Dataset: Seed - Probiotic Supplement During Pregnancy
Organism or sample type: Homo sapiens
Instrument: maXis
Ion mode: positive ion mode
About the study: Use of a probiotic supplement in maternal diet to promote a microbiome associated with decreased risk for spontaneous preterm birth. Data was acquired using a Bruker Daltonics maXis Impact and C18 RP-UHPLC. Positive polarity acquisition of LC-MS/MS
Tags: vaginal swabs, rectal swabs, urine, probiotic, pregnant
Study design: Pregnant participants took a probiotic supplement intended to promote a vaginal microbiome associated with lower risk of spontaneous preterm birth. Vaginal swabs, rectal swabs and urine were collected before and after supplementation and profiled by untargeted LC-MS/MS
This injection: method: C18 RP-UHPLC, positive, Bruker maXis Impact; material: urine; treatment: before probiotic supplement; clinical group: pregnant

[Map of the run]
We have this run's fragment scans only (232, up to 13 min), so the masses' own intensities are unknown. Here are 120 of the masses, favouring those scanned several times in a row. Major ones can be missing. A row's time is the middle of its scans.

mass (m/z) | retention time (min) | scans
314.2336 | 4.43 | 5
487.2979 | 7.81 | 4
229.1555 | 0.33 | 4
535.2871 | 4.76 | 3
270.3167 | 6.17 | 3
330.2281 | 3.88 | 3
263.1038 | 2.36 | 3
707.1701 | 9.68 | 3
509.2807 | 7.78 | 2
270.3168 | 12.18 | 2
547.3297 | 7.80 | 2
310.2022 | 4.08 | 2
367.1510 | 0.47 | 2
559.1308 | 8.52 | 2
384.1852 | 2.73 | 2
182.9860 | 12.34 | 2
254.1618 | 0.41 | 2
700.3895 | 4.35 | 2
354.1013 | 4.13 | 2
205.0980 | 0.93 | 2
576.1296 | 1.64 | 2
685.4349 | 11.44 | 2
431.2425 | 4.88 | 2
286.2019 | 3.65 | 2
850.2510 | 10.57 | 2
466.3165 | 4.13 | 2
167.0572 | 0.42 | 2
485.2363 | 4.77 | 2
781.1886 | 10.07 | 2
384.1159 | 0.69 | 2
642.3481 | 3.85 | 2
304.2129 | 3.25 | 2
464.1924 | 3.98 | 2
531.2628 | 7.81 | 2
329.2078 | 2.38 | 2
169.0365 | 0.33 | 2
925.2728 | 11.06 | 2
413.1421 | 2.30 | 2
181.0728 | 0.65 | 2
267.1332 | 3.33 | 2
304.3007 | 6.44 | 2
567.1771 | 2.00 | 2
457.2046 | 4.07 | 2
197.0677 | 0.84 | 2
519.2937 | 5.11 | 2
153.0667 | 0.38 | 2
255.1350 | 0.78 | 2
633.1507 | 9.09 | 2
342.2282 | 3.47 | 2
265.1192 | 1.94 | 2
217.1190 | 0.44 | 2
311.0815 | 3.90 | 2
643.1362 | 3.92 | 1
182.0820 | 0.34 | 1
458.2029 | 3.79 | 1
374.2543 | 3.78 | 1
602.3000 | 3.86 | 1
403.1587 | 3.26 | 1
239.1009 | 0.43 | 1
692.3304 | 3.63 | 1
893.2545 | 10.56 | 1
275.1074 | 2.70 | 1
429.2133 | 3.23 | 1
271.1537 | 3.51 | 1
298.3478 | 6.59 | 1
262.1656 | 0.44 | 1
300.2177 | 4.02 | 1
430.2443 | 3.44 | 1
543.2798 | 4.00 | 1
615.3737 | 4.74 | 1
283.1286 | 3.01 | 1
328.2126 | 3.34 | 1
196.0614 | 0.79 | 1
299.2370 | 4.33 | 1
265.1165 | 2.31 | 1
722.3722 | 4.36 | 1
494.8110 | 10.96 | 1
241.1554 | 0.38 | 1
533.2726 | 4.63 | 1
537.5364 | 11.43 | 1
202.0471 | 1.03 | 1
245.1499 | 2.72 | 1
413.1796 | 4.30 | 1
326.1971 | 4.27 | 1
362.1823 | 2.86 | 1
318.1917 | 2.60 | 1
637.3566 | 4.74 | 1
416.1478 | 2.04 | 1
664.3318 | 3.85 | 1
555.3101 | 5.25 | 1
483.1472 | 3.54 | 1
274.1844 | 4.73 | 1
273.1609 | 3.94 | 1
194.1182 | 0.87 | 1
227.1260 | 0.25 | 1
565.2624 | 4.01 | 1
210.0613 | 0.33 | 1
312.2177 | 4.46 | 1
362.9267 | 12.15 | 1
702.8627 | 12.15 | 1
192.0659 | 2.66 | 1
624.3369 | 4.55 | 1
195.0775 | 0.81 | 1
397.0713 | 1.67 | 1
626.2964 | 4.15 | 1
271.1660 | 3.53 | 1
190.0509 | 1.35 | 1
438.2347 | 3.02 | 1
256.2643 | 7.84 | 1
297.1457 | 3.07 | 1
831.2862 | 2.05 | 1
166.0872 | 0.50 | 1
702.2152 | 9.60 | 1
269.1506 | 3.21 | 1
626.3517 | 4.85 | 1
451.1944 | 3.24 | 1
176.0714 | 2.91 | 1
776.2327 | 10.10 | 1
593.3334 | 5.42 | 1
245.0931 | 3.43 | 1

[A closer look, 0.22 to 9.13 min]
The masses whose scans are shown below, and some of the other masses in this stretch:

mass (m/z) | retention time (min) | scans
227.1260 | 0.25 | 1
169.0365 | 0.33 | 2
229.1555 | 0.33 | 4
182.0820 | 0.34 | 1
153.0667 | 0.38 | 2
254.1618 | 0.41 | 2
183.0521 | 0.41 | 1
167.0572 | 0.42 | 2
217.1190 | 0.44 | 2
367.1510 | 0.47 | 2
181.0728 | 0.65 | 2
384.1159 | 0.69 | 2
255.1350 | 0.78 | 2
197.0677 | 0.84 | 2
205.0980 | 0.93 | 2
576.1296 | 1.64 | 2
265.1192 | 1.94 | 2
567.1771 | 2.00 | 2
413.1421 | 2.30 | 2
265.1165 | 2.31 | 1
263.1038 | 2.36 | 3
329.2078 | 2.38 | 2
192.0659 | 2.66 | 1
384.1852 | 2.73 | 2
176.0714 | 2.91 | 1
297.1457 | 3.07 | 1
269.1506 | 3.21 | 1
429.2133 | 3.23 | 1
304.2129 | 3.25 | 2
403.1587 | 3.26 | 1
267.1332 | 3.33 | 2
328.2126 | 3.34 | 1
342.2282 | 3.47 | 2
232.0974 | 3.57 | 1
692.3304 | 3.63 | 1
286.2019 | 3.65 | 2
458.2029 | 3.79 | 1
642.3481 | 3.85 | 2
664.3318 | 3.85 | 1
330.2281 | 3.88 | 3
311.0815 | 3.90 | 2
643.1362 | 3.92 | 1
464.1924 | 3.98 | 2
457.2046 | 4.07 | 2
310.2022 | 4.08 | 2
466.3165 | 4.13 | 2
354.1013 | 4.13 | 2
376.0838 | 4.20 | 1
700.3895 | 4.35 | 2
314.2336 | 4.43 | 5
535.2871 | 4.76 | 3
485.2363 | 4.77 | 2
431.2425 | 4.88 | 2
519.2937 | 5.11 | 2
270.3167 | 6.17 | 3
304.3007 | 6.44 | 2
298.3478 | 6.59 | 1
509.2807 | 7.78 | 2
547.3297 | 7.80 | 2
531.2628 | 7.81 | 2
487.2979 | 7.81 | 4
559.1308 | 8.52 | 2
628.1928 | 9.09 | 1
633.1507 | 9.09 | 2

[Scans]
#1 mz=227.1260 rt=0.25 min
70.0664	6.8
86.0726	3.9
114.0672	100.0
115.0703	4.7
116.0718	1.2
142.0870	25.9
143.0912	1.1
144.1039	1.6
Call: Ion formula C8H15N6O2+; adduct and structure open. (p = 0.99).
Assigned peaks: 114.0672 C4H8N3O+; 70.0664 C4H8N+

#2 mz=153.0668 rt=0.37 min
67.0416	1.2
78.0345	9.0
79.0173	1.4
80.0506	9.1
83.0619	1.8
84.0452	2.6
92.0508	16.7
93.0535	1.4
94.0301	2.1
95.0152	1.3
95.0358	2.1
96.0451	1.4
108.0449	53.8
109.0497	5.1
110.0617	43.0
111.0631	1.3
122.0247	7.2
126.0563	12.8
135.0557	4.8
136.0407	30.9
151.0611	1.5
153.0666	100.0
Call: Ion formula C7H9N2O2+; adduct and structure open. (p = 1.00). Class: Pyridines and derivatives.
Assigned peaks: 136.0407 C7H6NO2+ (loss of NH3); 135.0557 C7H7N2O+ (loss of H2O); 126.0563 C6H8NO2+ (loss of HCN); 122.0247 C6H4NO2+ (loss of CH5N); 110.0617 C6H8NO+ (loss of HNCO); 108.0449 C6H6NO+ (loss of CH3NO); 92.0508 C6H6N+ (loss of CH3NO2); 84.0452 C4H6NO+ (loss of C3H3NO); 80.0506 C5H6N+ (loss of C2H3NO2); 78.0345 C5H4N+ (loss of C2H5NO2)

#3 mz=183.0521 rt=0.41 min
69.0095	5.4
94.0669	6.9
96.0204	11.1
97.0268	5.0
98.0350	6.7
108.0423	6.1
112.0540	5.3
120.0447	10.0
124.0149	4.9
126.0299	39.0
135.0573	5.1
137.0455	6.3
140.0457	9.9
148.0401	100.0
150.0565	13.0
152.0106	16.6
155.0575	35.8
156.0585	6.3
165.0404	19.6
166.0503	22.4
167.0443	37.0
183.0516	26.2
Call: Likely formula C6H6N4O3 ([M+H]+, ion C6H7N4O3+). (p = 0.96). Class: Imidazopyrimidines.
Assigned peaks: 183.0516 precursor; 155.0575 C5H7N4O2+ (loss of CO); 140.0457 C5H6N3O2+ (loss of HNCO); 137.0455 C5H5N4O+ (loss of CH2O2); 126.0299 C4H4N3O2+ (loss of C2H3NO); 124.0149 C4H2N3O2+ (loss of C2H5NO); 98.0350 C3H4N3O+ (loss of C3H3NO2); 96.0204 C3H2N3O+ (loss of C3H5NO2); 69.0095 C2HN2O+
Candidates for C6H6N4O3 [M+H]+, with the chance of each: 0.47 1-methyluric acid, Cn1c(=O)[nH]c2[nH]c(=O)[nH]c2c1=O; 0.13 CN1C(=O)NC(=N)C(=NC=O)C1=O; 0.05 2-methoxy-7,9-dihydro-1H-purine-6,8-dione, COc1nc2[nH]c(=O)[nH]c2c(=O)[nH]1; 0.35 something else

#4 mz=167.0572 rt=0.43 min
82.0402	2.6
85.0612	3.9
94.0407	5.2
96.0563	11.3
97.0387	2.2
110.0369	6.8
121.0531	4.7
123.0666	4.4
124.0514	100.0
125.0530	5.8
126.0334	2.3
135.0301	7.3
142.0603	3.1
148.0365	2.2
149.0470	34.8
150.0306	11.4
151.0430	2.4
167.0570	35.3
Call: Likely formula C6H6N4O2 ([M+H]+, ion C6H7N4O2+). (p = 0.97).
Assigned peaks: 167.0570 precursor; 150.0306 C6H4N3O2+ (loss of NH3); 149.0470 C6H5N4O+ (loss of H2O); 135.0301 C5H3N4O+ (loss of CH4O); 124.0514 C5H6N3O+ (loss of HNCO); 123.0666 C5H7N4+ (loss of CO2); 121.0531 C5H5N4+ (loss of CH2O2); 96.0563 C4H6N3+ (loss of C2HNO2); 94.0407 C4H4N3+ (loss of C2H3NO2)
Candidates for C6H6N4O2 [M+H]+, with the chance of each: 0.12 7-methylxanthine, Cn1cnc2nc(O)nc(O)c21; 0.05 Cn1c(O)nc(O)c2ncnc1-2 (in silico); 0.83 something else

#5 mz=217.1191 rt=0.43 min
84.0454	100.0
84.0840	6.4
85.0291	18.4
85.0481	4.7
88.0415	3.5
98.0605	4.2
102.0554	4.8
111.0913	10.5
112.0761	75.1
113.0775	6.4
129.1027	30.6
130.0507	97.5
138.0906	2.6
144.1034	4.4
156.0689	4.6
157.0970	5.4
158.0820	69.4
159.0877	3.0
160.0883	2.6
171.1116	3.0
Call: Likely formula C9H16N2O4 ([M+H]+, ion C9H17N2O4+). (p = 0.99). Class: Carboxylic acids and derivatives.
Assigned peaks: 158.0820 C7H12NO3+ (loss of C2H5NO); 157.0970 C7H13N2O2+ (loss of C2H4O2); 144.1034 C7H14NO2+ (loss of C2H3NO2); 130.0507 C5H8NO3+ (loss of C4H9NO); 129.1027 C6H13N2O+ (loss of C3H4O3); 112.0761 C6H10NO+; 111.0913 C6H11N2+; 102.0554 C4H8NO2+; 98.0605 C5H8NO+; 85.0291 C4H5O2+; 84.0454 C4H6NO+
Candidates for C9H16N2O4 [M+H]+, with the chance of each: 0.21 N-acetyltheanine, CCNC(=O)CCC(NC(C)=O)C(=O)O; 0.79 something else

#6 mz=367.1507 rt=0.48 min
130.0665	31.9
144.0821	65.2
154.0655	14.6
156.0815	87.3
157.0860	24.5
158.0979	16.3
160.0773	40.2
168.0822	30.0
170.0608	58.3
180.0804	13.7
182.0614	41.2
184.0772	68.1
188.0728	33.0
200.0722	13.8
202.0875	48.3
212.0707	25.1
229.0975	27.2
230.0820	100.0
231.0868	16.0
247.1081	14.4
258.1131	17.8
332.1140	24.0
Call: Formula C17H22N2O7 ([M+H]+), rings plus double bonds: 8. No structure assigned.
Assigned peaks: 332.1140 C17H18NO6+ (loss of H2O + NH3); 258.1131 C15H16NO3+; 247.1081 C13H15N2O3+; 230.0820 C13H12NO3+; 229.0975 C13H13N2O2+; 202.0875 C12H12NO2+; 200.0722 C12H10NO2+; 188.0728 C11H10NO2+; 184.0772 C12H10NO+; 182.0614 C12H8NO+; 170.0608 C11H8NO+; 168.0822 C12H10N+; 160.0773 C10H10NO+; 158.0979 C11H12N+; 156.0815 C11H10N+; 154.0655 C11H8N+; 144.0821 C10H10N+; 130.0665 C9H8N+

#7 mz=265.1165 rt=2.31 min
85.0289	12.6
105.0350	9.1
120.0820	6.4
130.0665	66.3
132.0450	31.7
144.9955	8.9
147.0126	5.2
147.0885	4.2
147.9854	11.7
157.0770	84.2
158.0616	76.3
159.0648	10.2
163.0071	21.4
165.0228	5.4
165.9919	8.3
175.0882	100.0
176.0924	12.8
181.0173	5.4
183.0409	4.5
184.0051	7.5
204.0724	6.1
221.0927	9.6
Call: Ion formula C11H18N2NaO4+; adduct and structure open. (p = 0.94). Class: Carboxylic acids and derivatives. This ion alone may not settle the call.
Assigned peaks: 175.0882 C10H11N2O+; 158.0616 C10H8NO+; 157.0770 C10H9N2+; 132.0450 C8H6NO+; 130.0665 C9H8N+; 120.0820 C8H10N+; 105.0350 C7H5O+; 85.0289 C4H5O2+

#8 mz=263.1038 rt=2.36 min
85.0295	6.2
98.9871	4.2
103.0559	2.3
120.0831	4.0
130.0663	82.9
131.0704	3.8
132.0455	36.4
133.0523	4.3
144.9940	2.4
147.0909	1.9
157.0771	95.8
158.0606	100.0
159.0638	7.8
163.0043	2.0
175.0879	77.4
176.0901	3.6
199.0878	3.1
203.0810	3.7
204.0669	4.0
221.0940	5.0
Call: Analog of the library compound (CC(=O)NC(Cc1c[nH]c2ccccc(=O)c12)C(=O)O); mass difference -12.0000, -C. (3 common, 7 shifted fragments) Formula C13H14N2O4, [M+H]+. Treat the relationship as a lead only.
Assigned peaks: 204.0669 C11H10NO3+ (loss of C2H5NO); 175.0879 C10H11N2O+ (loss of C3H4O3); 158.0606 C10H8NO+; 157.0771 C10H9N2+; 130.0663 C9H8N+; 103.0559 C8H7+

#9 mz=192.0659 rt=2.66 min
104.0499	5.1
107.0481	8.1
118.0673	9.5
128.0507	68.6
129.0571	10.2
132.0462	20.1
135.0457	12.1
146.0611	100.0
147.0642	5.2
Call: Level 2: (2-oxo-2,3-dihydro-1H-indol-3-yl)acetic acid | C10H9NO3 | [M+H]+ | O=C(O)CC1C(=O)Nc2ccccc21. Belongs to Indoles and derivatives.
Assigned peaks: 146.0611 C9H8NO+ (loss of CH2O2); 132.0462 C8H6NO+ (*C1C(=O)Nc2ccccc21); 128.0507 C9H6N+ (loss of CH2O2 + H2O); 118.0673 C8H8N+ (loss of C2H2O3); 104.0499 C7H6N+ (loss of C3H4O3)

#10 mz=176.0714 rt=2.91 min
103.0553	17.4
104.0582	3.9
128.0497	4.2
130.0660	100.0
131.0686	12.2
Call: Likely formula C10H9NO2 ([M+H]+, ion C10H10NO2+). (p = 1.00).
Assigned peaks: 130.0660 C9H8N+ (loss of CH2O2); 128.0497 C9H6N+ (loss of CH4O2); 103.0553 C8H7+ (loss of C2H3NO2)
Candidates for C10H9NO2 [M+H]+, with the chance of each: 0.38 Indole-3-acetic acid, O=C(O)Cc1c[nH]c2ccccc12; 0.62 something else

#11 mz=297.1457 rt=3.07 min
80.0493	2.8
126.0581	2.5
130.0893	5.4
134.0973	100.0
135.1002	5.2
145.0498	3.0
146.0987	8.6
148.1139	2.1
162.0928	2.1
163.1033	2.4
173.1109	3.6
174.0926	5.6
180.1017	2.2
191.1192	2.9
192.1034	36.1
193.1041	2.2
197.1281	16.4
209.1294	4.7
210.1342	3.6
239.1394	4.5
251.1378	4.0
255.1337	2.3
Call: Likely formula C14H20N2O5 ([M+H]+, ion C14H21N2O5+). (p = 0.96).
Assigned peaks: 239.1394 C12H19N2O3+ (loss of C2H2O2); 209.1294 C11H17N2O2+ (loss of C3H4O3); 192.1034 C11H14NO2+; 174.0926 C11H12NO+; 146.0987 C10H12N+; 134.0973 C9H12N+
Candidates for C14H20N2O5 [M+H]+, with the chance of each: 0.11 CC(=O)NC(CCCCn1cccc1C(=O)CO)C(=O)O (in silico); 0.03 CC(=O)NC(CCCCn1c(C=O)ccc1CO)C(=O)O (in silico); 0.86 something else

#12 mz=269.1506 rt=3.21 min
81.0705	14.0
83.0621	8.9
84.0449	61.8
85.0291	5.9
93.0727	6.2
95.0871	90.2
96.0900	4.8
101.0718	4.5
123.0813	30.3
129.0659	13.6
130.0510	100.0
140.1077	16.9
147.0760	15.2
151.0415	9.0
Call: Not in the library, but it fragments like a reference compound (CCCC=CC(=O)NC(CCC(N)=O)C(=O)O) offset by +26.0157 = +C2H2. 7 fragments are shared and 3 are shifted. Formula C13H20N2O4, [M+H]+. Probably C2H2 more (two carbons and a double bond); the site is not known. The link is tentative.
Assigned peaks: 140.1077 C8H14NO+; 130.0510 C5H8NO3+; 129.0659 C5H9N2O2+; 123.0813 C8H11O+; 101.0718 C4H9N2O+; 95.0871 C7H11+; 85.0291 C4H5O2+; 84.0449 C4H6NO+; 83.0621 C4H7N2+

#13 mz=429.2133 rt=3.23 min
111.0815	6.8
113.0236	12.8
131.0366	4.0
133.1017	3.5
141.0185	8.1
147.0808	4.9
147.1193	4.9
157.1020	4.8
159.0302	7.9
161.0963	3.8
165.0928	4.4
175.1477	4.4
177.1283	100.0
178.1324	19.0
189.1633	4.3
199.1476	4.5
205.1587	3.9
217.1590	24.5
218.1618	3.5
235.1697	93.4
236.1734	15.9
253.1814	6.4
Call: Likely formula C21H32O9 ([M+H]+, ion C21H33O9+). (p = 0.96).
Assigned peaks: 253.1814 C15H25O3+; 235.1697 C15H23O2+; 217.1590 C15H21O+; 177.1283 C12H17O+; 165.0928 C10H13O2+; 159.0302 C6H7O5+; 157.1020 C12H13+; 147.0808 C10H11O+; 141.0185 C6H5O4+; 113.0236 C5H5O3+; 111.0815 C7H11O+

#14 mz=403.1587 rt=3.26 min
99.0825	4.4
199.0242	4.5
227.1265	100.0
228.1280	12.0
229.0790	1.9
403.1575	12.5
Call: Ion formula C16H28NaO10+; adduct and structure open. (p = 0.95).
Assigned peaks: 403.1575 precursor; 227.1265 C10H20NaO4+; 99.0825 C6H11O+

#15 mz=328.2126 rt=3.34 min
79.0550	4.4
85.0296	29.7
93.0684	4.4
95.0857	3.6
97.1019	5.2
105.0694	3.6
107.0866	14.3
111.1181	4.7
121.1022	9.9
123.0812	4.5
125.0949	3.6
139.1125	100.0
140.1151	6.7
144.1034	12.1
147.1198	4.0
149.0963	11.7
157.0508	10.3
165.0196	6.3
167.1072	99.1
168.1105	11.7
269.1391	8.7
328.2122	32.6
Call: Ion formula C17H30NO5+; adduct and structure open. (p = 0.96). Class: Fatty Acyls.
Assigned peaks: 328.2122 precursor; 269.1391 C14H21O5+ (loss of C3H9N); 167.1072 C10H15O2+; 165.0196 C8H5O4+; 157.0508 C7H9O4+; 149.0963 C10H13O+; 144.1034 C7H14NO2+; 139.1125 C9H15O+; 123.0812 C8H11O+; 121.1022 C9H13+; 111.1181 C8H15+; 107.0866 C8H11+; 97.1019 C7H13+; 85.0296 C4H5O2+; 79.0550 C6H7+

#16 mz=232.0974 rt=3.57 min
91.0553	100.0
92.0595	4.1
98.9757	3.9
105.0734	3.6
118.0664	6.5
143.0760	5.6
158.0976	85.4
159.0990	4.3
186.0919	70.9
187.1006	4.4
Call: Likely formula C13H13NO3 ([M+H]+, ion C13H14NO3+). (p = 0.86).
Assigned peaks: 186.0919 C12H12NO+ (loss of CH2O2); 158.0976 C11H12N+ (loss of C2H2O3); 118.0664 C8H8N+; 91.0553 C7H7+
Candidates for C13H13NO3 [M+H]+, with the chance of each: 0.09 O=C(O)C(Cc1ccccc1)N1CC=CC1=O (in silico); 0.04 O=C(O)C1CCC(=O)N1C=Cc1ccccc1 (in silico); 0.04 1-benzyl-3-oxa-8-azabicyclo[3.2.1]octane-2,4-dione, O=C1OC(=O)C2(Cc3ccccc3)CCC1N2; 0.83 something else

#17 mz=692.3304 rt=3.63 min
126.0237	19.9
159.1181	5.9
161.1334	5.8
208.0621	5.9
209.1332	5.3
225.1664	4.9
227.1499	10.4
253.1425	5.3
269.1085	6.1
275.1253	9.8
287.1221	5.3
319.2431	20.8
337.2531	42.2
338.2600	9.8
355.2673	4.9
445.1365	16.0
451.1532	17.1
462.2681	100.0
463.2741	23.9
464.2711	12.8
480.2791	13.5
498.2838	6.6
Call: Likely formula C32H53NO13S ([M+H]+, ion C32H54NO13S+). (p = 0.94). Class: Steroids and steroid derivatives.
Assigned peaks: 451.1532 C15H31O13S+; 445.1365 C19H25O12+; 337.2531 C24H33O+; 319.2431 C24H31+; 269.1085 C10H21O6S+; 227.1499 C13H23OS+; 225.1664 C17H21+; 209.1332 C16H17+; 208.0621 C10H10NO4+; 161.1334 C12H17+; 159.1181 C12H15+; 126.0237 C2H8NO3S+
Candidates for C32H53NO13S [M+H]+, with the chance of each: 0.17 CC(CCC(=O)NCCS(=O)(=O)O)C1CCC2C3C(O)CC4CC(OC5OC(C(=O)O)C(O)C(O)C5O)CCC4(C)C3CC(O)C12C (in silico); 0.83 something else

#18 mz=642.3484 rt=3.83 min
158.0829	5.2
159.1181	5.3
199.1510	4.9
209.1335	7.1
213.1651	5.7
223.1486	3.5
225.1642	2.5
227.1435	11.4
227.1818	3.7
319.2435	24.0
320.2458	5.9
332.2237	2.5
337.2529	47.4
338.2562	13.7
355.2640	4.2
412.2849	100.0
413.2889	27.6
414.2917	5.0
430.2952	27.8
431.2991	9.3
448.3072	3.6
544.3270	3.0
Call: Ion formula C32H52NO12+; adduct and structure open. (p = 0.99). Class: Steroids and steroid derivatives.
Assigned peaks: 355.2640 C24H35O2+; 337.2529 C24H33O+; 319.2435 C24H31+; 227.1435 C16H19O+; 213.1651 C16H21+; 209.1335 C16H17+; 199.1510 C15H19+; 159.1181 C12H15+; 158.0829 C7H12NO3+

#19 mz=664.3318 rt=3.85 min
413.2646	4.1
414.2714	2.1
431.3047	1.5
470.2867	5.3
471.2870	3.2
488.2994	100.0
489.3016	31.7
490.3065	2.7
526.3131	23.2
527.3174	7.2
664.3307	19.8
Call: [M+Na]+ of C32H51NO12; a weak lead is CC(CCC(=O)NCC(=O)O)C1CCC2C3C(O)CC4CC(OC5OC(C(=O)O)C(O)C(O)C5O)CCC4(C)C3CC(O)C12C or something close to it. (p = 0.50)

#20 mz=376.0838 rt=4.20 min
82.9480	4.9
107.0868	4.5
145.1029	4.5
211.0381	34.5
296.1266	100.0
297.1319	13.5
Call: Likely formula C16H19NO6S ([M+Na]+, ion C16H19NNaO6S+). This ion alone may not settle the call. (p = 0.93).
Assigned peaks: 296.1266 C16H19NNaO3+ (loss of SO3); 211.0381 C11H8NaO3+; 145.1029 C11H13+; 107.0868 C8H11+

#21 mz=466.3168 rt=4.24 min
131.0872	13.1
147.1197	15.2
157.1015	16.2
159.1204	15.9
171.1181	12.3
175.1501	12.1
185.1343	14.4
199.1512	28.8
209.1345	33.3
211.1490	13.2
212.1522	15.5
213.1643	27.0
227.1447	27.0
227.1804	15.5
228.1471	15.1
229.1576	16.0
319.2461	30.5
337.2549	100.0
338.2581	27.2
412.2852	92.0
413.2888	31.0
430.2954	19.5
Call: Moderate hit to glycocholic acid, CC(CCC(=O)NCC(=O)O)C1CCC2C3C(O)CC4CC(O)CCC4(C)C3CC(O)C12C; C26H43NO6 as [M+H]+. The formula is firmer than the structure. The isomer glycohyocholic acid (CC(CCC(=O)NCC(=O)O)C1CCC2C3C(O)C(O)C4CC(O)CCC4(C)C3CCC12C) fits about as well. Class: Lipids and lipid-like molecules > Steroids and steroid derivatives.
Assigned peaks: 430.2954 C26H40NO4+ (loss of 2 H2O); 337.2549 C24H33O+; 319.2461 C24H31+; 227.1804 C17H23+; 227.1447 C16H19O+; 213.1643 C16H21+; 211.1490 C16H19+; 209.1345 C16H17+; 199.1512 C15H19+; 185.1343 C14H17+; 175.1501 C13H19+; 171.1181 C13H15+; 157.1015 C12H13+; 131.0872 C10H11+

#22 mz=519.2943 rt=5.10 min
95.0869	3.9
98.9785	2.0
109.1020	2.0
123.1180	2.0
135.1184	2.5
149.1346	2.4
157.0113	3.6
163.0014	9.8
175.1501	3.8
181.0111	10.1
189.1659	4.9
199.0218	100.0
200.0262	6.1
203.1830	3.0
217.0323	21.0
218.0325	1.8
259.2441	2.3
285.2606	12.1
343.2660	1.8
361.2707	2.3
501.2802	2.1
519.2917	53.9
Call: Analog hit: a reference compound | CC(CC(=O)O)C1CCC2C3C(O)CC4CC(OC5OC(C(=O)O)C(O)C(O)C5O)CCC4(C)C3CCC12C | [M+Na]+ | delta -58.0055 | -C2H2O2. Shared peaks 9, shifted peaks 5. So [M+Na]+ of C27H44O8. The scaffold is a hypothesis.
Assigned peaks: 519.2917 precursor; 285.2606 C21H33+; 217.0323 C6H10NaO7+; 199.0218 C6H8NaO6+; 189.1659 C14H21+; 181.0111 C6H6NaO5+; 175.1501 C13H19+; 163.0014 C6H4NaO4+; 157.0113 C4H6NaO5+; 135.1184 C10H15+; 123.1180 C9H15+

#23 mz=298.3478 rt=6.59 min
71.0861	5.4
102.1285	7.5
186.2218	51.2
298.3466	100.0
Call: Ion formula C20H44N+; adduct and structure open. (p = 1.00). Class: Organonitrogen compounds.
Assigned peaks: 298.3466 precursor; 186.2218 C12H28N+; 102.1285 C6H16N+; 71.0861 C5H11+

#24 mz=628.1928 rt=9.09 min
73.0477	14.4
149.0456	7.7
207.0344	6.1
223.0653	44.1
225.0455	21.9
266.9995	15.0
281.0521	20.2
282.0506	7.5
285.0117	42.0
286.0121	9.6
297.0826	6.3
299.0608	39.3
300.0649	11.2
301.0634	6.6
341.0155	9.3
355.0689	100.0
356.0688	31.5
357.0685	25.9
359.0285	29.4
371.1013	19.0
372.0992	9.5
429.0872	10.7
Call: Precursor ion composition C27H34NO16+; no structure assigned.
Assigned peaks: 429.0872 C14H21O15+; 371.1013 C16H19O10+; 359.0285 C13H11O12+; 357.0685 C11H17O13+; 356.0688 C7H18NO15+; 355.0689 C15H15O10+; 341.0155 C13H9O11+; 297.0826 C10H17O10+; 285.0117 C7H9O12+; 281.0521 C9H13O10+; 266.9995 C7H7O11+; 149.0456 C5H9O5+

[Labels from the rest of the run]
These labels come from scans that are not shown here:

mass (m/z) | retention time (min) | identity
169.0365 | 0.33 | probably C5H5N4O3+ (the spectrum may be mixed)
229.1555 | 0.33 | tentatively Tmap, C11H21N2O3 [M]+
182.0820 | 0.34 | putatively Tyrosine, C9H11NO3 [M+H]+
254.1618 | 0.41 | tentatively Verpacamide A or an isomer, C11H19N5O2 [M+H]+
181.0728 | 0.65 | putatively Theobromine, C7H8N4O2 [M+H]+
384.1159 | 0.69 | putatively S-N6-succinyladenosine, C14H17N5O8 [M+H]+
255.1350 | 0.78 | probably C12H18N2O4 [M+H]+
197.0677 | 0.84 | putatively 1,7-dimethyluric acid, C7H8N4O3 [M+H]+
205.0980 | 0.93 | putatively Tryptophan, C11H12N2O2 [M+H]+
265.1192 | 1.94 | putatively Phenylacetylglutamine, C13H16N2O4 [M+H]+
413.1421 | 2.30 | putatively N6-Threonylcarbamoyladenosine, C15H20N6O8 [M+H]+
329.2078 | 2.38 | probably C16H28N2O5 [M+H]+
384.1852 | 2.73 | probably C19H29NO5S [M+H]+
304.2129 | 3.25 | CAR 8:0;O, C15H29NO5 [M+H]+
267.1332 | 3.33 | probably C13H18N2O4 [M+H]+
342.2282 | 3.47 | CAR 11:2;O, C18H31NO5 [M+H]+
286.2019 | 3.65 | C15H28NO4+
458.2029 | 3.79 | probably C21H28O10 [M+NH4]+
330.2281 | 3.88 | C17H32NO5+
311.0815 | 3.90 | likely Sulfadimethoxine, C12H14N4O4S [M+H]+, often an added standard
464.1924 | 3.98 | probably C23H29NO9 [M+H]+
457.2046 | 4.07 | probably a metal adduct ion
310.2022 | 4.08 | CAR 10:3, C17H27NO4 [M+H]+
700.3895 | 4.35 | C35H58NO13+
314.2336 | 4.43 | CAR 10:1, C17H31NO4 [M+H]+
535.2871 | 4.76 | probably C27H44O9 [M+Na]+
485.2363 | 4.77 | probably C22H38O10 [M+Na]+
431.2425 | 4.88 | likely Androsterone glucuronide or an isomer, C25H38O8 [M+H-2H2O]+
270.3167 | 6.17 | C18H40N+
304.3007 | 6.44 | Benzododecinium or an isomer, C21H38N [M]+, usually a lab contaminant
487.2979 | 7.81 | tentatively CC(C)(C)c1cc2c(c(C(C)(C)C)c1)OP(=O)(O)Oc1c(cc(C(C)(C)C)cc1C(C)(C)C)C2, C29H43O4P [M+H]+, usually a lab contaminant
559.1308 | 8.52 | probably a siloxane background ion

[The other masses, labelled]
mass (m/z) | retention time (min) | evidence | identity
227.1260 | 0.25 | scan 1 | C8H15N6O2+
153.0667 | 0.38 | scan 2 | C7H9N2O2+
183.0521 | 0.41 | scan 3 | probably C6H6N4O3 [M+H]+
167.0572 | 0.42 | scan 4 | probably C6H6N4O2 [M+H]+
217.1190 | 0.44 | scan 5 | probably C9H16N2O4 [M+H]+
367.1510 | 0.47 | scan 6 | probably C17H22N2O7 [M+H]+
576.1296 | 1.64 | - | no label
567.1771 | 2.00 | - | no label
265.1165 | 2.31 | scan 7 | probably C11H18N2NaO4+
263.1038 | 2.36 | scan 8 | probably C13H14N2O4 [M+H]+
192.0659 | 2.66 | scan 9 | putatively (2-oxo-2,3-dihydro-1H-indol-3-yl)acetic acid, C10H9NO3 [M+H]+
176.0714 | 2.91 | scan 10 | probably C10H9NO2 [M+H]+
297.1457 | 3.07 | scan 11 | probably C14H20N2O5 [M+H]+
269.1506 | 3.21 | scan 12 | probably C13H20N2O4 [M+H]+
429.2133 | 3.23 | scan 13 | probably C21H32O9 [M+H]+
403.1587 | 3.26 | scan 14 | C16H28NaO10+
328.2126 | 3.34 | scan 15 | C17H30NO5+
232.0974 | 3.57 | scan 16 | probably C13H13NO3 [M+H]+
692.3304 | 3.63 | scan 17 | probably C32H53NO13S [M+H]+
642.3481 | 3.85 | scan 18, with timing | probably [M+H]+ of the molecule that gives 664.3318 (C32H51NO12)
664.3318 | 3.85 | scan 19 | tentatively CC(CCC(=O)NCC(=O)O)C1CCC2C3C(O)CC4CC(OC5OC(C(=O)O)C(O)C(O)C5O)CCC4(C)C3CC(O)C12C or an isomer, C32H51NO12 [M+Na]+
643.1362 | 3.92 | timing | probably [2M+Na]+ of the molecule that gives 311.0815 (likely Sulfadimethoxine), often an added standard
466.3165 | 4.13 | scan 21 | tentatively glycocholic acid or an isomer, C26H43NO6 [M+H]+
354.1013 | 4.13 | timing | probably [M+H]+ of the molecule that gives 376.0838 (C16H19NO6S)
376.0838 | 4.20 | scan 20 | probably C16H19NO6S [M+Na]+
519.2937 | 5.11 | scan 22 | probably C27H44O8 [M+Na]+
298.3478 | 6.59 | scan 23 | C20H44N+
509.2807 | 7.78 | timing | probably [M+Na]+ of the molecule that gives 487.2979 (C29H43O4P), usually a lab contaminant
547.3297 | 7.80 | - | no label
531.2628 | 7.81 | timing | probably [M+2Na-H]+ of the molecule that gives 487.2979 (C29H43O4P), usually a lab contaminant
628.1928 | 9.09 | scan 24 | C27H34NO16+
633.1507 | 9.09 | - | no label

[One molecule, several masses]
- At 3.85 min, 2 masses probably come from one molecule, tentatively CC(CCC(=O)NCC(=O)O)C1CCC2C3C(O)CC4CC(OC5OC(C(=O)O)C(O)C(O)C5O)CCC4(C)C3CC(O)C12C or an isomer (C32H51NO12): 664.3318 [M+Na]+ and 642.3481 [M+H]+.
- At 3.90 min, 2 masses probably come from one molecule, likely Sulfadimethoxine (C12H14N4O4S), often an added standard: 311.0815 [M+H]+ and 643.1362 [2M+Na]+.
- At 4.20 min, 2 masses probably come from one molecule, C16H19NO6S: 376.0838 [M+Na]+ and 354.1013 [M+H]+.
- At 7.81 min, 3 masses probably come from one molecule, tentatively CC(C)(C)c1cc2c(c(C(C)(C)C)c1)OP(=O)(O)Oc1c(cc(C(C)(C)C)cc1C(C)(C)C)C2 (C29H43O4P), usually a lab contaminant: 487.2979 [M+H]+, 509.2807 [M+Na]+ and 531.2628 [M+2Na-H]+.